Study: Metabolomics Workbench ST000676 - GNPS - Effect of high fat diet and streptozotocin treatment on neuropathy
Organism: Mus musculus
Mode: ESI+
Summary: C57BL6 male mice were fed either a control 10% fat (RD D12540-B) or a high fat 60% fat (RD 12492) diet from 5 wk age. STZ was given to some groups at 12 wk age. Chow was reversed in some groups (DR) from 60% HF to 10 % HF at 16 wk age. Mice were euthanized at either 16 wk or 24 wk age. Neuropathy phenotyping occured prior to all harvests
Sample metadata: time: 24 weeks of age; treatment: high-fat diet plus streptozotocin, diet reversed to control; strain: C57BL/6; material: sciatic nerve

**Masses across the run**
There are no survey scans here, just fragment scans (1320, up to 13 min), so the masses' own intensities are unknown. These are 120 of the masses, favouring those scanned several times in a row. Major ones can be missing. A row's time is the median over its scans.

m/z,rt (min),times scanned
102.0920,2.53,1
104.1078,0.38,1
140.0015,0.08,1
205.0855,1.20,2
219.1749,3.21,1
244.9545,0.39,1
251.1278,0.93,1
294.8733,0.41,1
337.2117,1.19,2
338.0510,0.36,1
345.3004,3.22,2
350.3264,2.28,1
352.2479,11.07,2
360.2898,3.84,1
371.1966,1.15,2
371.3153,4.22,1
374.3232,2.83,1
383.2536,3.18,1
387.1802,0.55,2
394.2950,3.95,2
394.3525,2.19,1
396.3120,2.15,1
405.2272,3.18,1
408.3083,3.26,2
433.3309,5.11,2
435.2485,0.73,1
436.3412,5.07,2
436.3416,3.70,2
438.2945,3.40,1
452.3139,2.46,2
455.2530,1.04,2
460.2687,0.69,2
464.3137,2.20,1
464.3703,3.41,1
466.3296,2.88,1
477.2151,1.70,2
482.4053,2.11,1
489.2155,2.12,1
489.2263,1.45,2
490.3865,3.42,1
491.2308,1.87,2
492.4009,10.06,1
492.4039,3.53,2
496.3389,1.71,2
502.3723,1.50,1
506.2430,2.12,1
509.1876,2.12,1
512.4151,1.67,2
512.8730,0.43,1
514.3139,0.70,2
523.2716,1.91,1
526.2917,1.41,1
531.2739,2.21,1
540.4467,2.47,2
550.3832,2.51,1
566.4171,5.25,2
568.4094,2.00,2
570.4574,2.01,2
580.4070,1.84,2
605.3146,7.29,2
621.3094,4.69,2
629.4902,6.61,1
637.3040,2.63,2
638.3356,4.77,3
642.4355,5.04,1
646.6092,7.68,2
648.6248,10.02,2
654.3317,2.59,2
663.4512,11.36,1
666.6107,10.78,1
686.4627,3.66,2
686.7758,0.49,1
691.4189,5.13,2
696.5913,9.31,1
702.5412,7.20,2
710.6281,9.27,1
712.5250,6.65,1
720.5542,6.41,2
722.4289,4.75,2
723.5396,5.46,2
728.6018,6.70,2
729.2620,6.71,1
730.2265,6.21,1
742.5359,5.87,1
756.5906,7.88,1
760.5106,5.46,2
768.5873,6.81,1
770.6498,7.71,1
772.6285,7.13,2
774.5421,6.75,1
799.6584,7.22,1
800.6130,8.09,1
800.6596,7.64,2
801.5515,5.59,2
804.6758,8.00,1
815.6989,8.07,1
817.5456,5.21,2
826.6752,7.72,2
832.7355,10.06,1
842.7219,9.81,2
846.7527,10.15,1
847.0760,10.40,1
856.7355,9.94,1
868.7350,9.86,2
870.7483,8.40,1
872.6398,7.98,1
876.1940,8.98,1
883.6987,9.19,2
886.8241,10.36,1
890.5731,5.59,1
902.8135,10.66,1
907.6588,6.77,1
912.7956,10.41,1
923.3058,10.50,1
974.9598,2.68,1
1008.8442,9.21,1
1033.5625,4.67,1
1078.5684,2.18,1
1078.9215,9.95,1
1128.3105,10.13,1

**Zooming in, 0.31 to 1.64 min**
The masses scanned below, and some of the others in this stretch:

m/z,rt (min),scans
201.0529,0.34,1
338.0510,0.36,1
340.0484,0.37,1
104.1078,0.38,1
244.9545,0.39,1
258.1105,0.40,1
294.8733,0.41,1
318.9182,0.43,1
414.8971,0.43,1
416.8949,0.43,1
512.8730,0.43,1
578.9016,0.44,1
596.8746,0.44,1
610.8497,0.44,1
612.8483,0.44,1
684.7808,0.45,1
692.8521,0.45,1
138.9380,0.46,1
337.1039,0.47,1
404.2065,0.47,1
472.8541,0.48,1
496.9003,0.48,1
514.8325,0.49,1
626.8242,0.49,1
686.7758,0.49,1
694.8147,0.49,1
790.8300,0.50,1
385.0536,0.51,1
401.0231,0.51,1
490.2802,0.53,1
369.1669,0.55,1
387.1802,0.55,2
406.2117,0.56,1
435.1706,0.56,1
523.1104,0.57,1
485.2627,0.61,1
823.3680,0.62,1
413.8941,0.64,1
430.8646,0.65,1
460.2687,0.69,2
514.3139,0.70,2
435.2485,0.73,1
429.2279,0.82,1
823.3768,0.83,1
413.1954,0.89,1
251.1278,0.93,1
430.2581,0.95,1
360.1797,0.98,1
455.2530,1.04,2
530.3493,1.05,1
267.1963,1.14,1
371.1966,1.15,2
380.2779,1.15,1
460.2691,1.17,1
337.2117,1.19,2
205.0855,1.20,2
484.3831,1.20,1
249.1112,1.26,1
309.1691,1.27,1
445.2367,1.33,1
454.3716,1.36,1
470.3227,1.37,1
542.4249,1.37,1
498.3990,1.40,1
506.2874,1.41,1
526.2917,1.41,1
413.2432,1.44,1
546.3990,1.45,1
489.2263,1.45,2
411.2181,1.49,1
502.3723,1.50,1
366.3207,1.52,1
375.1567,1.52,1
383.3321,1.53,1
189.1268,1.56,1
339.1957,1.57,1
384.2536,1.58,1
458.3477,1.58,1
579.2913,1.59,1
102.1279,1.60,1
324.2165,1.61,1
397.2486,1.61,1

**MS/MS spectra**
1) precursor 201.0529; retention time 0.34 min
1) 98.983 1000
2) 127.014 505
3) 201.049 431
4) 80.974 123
Tentative composition C5H14O6P+. The call may need more than this one scan. Confidence 0.57.
Fragment ions: 80.974 H2O3P+ | 98.983 H4O4P+
Ranked candidates for C5H13O6P [M+H]+: 21% 2,3-dihydroxypropyl ethyl hydrogen phosphate, CCOP(=O)(O)OCC(O)CO | 10% 1,3-dihydroxypropan-2-yl ethyl hydrogen phosphate, CCOP(=O)(O)OC(CO)CO | 69% not listed

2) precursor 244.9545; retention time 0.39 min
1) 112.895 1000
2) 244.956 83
Likely inorganic or metal-containing ion. Confidence 0.80.

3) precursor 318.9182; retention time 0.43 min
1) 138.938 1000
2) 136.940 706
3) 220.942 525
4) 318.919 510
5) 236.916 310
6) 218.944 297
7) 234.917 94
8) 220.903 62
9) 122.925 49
Likely inorganic or metal-containing ion. Confidence 0.80.

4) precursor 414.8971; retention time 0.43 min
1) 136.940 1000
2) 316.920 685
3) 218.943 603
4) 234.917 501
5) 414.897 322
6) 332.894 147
Likely inorganic or metal-containing ion. Confidence 0.80.

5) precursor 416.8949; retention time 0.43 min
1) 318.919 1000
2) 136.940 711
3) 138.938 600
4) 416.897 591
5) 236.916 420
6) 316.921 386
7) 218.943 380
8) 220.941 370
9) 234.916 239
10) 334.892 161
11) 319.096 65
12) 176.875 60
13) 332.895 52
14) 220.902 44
Likely inorganic or metal-containing ion. Confidence 0.80.

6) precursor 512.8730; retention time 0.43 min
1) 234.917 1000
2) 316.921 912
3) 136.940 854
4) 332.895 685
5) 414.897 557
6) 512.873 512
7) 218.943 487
Likely inorganic or metal-containing ion. Confidence 0.80.

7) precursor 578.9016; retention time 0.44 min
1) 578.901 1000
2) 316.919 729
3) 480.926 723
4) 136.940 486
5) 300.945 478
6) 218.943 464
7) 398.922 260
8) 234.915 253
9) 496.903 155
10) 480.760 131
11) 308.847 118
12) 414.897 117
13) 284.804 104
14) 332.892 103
Likely inorganic or metal-containing ion. Confidence 0.80.

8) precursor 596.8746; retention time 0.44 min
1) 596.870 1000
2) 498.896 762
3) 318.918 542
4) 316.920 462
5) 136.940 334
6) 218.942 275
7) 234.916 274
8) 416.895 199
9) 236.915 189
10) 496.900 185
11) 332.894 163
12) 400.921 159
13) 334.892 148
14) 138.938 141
Likely inorganic or metal-containing ion. Confidence 0.80.

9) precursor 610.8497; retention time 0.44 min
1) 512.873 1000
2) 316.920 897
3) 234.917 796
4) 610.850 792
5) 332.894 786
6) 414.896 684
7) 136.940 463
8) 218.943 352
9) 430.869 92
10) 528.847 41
Likely inorganic or metal-containing ion. Confidence 0.80.

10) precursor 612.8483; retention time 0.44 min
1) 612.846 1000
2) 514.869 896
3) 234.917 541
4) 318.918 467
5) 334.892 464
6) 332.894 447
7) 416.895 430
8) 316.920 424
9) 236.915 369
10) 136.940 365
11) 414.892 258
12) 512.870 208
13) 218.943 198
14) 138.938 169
Likely inorganic or metal-containing ion. Confidence 0.80.

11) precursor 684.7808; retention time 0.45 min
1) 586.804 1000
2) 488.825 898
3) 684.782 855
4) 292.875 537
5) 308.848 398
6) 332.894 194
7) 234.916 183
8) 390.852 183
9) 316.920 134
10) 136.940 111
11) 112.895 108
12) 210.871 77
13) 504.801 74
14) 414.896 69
Likely inorganic or metal-containing ion. Confidence 0.80.

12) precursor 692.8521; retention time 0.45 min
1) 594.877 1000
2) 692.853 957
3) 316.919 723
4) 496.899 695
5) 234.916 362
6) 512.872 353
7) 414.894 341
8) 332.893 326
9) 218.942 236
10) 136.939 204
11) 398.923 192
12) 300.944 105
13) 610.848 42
Likely inorganic or metal-containing ion. Confidence 0.80.

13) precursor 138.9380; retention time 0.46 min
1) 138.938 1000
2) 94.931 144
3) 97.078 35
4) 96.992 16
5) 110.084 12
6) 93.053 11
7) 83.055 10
Composition C4HClNaS+; not identified further.

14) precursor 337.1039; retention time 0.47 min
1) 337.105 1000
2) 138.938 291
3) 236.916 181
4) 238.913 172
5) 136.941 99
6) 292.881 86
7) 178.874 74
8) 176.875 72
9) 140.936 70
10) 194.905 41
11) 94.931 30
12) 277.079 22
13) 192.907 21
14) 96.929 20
Tentative composition C18H18NaO5+. Another ion of the same compound would help confirm this.

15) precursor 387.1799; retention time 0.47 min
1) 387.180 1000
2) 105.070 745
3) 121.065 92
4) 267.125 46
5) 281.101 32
Ion C22H27O6+, likely [M+H]+ of C22H26O6; structure open. Confidence 0.89.
Fragment ions: 105.070 C8H9+ | 121.065 C8H9O+ | 281.101 C14H17O6+ | 387.180 C22H27O6+ precursor
Ranked candidates for C22H26O6 [M+H]+: 51% Cc1ccc(C2OC3COC(c4ccc(C)cc4)OC3C(C(O)CO)O2)cc1 | 5% Cc1ccc(C2OCC(C3OC(c4ccc(C)cc4)OC3C(O)CO)O2)cc1 | 4% Cc1ccc(C2OCC(C(O)C(O)C3COC(c4ccc(C)cc4)O3)O2)cc1 | 40% not listed

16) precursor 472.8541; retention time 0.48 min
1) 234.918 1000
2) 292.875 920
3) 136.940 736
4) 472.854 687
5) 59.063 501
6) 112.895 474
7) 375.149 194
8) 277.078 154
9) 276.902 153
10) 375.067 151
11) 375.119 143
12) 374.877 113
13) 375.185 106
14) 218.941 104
Likely inorganic or metal-containing ion. Confidence 0.80.

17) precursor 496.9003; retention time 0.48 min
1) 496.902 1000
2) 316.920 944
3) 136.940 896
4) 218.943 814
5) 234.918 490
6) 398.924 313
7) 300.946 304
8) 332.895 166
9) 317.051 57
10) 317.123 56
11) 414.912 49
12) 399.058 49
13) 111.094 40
Likely inorganic or metal-containing ion. Confidence 0.80.

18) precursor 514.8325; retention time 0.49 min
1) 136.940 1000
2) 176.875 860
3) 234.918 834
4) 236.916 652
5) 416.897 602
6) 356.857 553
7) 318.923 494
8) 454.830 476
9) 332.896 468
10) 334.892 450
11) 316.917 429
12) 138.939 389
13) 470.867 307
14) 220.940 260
Likely inorganic or metal-containing ion. Confidence 0.80.

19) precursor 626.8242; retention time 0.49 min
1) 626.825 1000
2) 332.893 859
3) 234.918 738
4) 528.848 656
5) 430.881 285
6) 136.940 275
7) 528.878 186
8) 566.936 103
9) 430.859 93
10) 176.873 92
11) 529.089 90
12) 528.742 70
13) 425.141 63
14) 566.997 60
Likely inorganic or metal-containing ion. Confidence 0.80.

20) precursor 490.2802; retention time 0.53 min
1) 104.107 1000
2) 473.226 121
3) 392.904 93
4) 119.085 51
Small ions: 119.085 C9H11+, 104.107 C5H14NO+. Commonly read as 104.107 (choline), though other structures fit. Tentative formulas, best first: C27H40NO7+, score 0.23. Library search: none.

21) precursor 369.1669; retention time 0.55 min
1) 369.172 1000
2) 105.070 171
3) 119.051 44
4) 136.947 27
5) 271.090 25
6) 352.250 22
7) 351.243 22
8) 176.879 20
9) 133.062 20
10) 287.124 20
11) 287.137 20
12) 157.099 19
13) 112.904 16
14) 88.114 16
Appears at about the same time as scan 15, and the two masses fit one molecule, C22H26O6, as [M+H]+ there and [M+H-H2O]+ here. From this scan alone: Small ions: 105.070 C8H9+. Formula: undetermined. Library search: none.

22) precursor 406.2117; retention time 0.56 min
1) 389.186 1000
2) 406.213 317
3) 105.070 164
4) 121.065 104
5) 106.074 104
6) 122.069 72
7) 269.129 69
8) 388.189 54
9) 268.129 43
Neutral losses: NH3 to 389.186. Small ions: 121.065 C8H9O+, 105.070 C8H9+. Formula: undetermined. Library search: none.

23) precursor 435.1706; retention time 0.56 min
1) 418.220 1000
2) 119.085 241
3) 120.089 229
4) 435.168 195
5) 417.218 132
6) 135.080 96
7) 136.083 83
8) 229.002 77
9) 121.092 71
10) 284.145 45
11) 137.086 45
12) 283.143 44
Tentative composition C19H33O7P2+. Some main peaks are unassigned, so the spectrum may be mixed.

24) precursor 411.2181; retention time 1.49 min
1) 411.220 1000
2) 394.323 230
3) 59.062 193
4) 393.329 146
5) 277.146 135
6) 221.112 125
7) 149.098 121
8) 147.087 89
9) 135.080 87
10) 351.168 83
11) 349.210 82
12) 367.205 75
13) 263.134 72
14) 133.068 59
Formula: undetermined. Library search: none.

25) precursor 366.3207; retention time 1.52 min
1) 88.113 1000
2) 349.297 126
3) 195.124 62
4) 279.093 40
Tentative composition C19H44NO5+. Confidence 0.55.
Fragment ions: 195.124 C8H19O5+ | 349.297 C19H41O5+ loss of NH3

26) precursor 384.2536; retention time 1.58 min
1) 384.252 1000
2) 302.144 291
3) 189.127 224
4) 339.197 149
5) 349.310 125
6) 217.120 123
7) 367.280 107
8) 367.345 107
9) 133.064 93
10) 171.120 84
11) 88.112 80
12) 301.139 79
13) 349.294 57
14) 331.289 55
Tentative composition C24H34NO3+. A better scan would help confirm this.

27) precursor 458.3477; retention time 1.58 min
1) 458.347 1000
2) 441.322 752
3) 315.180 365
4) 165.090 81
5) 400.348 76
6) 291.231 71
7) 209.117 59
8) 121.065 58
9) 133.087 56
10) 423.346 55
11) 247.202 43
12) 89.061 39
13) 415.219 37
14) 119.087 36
Ion C25H48NO6+, likely [M+NH4]+ of C25H44O6; structure open. A better scan would help confirm this. Confidence 0.79.
Fragment ions: 119.087 C9H11+ | 121.065 C8H9O+ | 209.117 C12H17O3+ | 315.180 C16H27O6+ | 441.322 C25H45O6+ loss of NH3 | 458.347 C25H48NO6+ precursor
Ranked candidates for C25H44O6 [M+NH4]+: 14% CCCCCCCCCc1ccc(OCCOCCOCCOCCOCCO)cc1 | 5% CCCCCCC(C)(C)c1ccc(OCCOCCOCCOCCOCCO)cc1 | 81% not listed

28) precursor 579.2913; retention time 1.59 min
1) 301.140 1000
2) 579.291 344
Tentative composition C32H44NaO8+. Confidence 0.72.
Fragment ions: 301.140 C16H22NaO4+ | 579.291 C32H44NaO8+ precursor

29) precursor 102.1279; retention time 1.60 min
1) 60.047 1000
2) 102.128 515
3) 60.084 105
Tentative composition C6H16N+.

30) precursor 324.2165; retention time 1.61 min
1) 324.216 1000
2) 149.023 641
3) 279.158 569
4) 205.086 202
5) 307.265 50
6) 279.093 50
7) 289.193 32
Composition C18H30NO4+; not identified further. A better scan would help confirm this. Confidence 0.94.
Fragment ions: 149.023 C8H5O3+ | 279.158 C16H23O4+ loss of C2H7N | 324.216 C18H30NO4+ precursor

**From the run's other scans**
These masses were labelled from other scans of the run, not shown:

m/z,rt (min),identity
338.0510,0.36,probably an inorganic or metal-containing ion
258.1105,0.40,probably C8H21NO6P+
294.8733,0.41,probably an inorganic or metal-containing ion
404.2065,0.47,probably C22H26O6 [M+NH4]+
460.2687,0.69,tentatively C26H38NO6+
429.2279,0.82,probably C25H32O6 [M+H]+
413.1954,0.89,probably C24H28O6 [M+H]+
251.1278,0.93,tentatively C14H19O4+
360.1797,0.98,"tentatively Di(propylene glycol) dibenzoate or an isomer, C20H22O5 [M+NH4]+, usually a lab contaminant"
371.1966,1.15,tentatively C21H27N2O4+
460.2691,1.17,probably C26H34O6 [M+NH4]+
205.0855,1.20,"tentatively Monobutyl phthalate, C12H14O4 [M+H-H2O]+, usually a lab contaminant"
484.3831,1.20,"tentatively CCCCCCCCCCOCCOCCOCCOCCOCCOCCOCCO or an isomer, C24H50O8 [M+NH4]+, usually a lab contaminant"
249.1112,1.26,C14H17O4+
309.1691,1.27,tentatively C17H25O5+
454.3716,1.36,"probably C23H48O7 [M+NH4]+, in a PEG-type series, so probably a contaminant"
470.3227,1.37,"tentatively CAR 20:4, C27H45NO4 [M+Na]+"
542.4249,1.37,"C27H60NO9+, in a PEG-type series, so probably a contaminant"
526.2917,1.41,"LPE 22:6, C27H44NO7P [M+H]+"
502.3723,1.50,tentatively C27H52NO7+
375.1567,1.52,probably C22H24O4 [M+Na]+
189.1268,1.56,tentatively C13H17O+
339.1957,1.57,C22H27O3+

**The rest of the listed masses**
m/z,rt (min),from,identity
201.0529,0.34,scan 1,tentatively C5H14O6P+
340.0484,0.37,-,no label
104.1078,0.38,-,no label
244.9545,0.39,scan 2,probably an inorganic or metal-containing ion
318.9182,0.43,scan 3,probably an inorganic or metal-containing ion
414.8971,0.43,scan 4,probably an inorganic or metal-containing ion
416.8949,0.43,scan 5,probably an inorganic or metal-containing ion
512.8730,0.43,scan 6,probably an inorganic or metal-containing ion
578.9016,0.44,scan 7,probably an inorganic or metal-containing ion
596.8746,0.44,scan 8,probably an inorganic or metal-containing ion
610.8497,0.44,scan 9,probably an inorganic or metal-containing ion
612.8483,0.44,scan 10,probably an inorganic or metal-containing ion
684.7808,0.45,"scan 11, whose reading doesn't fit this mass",no label
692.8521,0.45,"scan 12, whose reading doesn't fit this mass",no label
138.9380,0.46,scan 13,probably C4HClNaS+
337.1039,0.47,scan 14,tentatively C18H18NaO5+
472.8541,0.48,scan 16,probably an inorganic or metal-containing ion
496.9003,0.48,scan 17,probably an inorganic or metal-containing ion
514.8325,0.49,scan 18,probably an inorganic or metal-containing ion
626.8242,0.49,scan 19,probably an inorganic or metal-containing ion
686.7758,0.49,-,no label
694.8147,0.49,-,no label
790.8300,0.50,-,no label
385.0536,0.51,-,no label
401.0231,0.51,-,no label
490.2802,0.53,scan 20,no label
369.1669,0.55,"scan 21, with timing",probably [M+H-H2O]+ of the molecule that gives 387.1802 (C22H26O6)
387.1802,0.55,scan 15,probably C22H26O6 [M+H]+
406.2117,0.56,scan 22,no label
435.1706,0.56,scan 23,tentatively C19H33O7P2+ (the spectrum may be mixed)
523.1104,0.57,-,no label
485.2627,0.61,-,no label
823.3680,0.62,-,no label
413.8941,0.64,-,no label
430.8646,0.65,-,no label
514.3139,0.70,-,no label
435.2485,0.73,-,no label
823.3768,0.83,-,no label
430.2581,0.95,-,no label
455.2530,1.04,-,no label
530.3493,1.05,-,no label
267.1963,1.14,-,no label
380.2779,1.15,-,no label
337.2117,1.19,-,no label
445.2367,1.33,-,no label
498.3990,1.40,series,"likely an ethoxylated polymer, in a series 44.026 Da apart in neutral mass"
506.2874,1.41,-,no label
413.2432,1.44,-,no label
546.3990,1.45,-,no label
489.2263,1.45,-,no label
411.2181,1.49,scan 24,no label
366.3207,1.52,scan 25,"tentatively C19H44NO5+, in a PEG-type series, so probably a contaminant"
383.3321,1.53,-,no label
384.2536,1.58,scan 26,tentatively C24H34NO3+
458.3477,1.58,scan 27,probably C25H44O6 [M+NH4]+
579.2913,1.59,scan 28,tentatively C32H44NaO8+
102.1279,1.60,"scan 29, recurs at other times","tentatively C6H16N+ (perhaps background, or a peak's tail)"
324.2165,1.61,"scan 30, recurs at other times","probably C18H30NO4+ (perhaps background, or a peak's tail)"
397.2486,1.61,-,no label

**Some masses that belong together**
- At 0.55 min, 2 masses probably come from one molecule, C22H26O6: 387.1802 [M+H]+ and 369.1669 [M+H-H2O]+.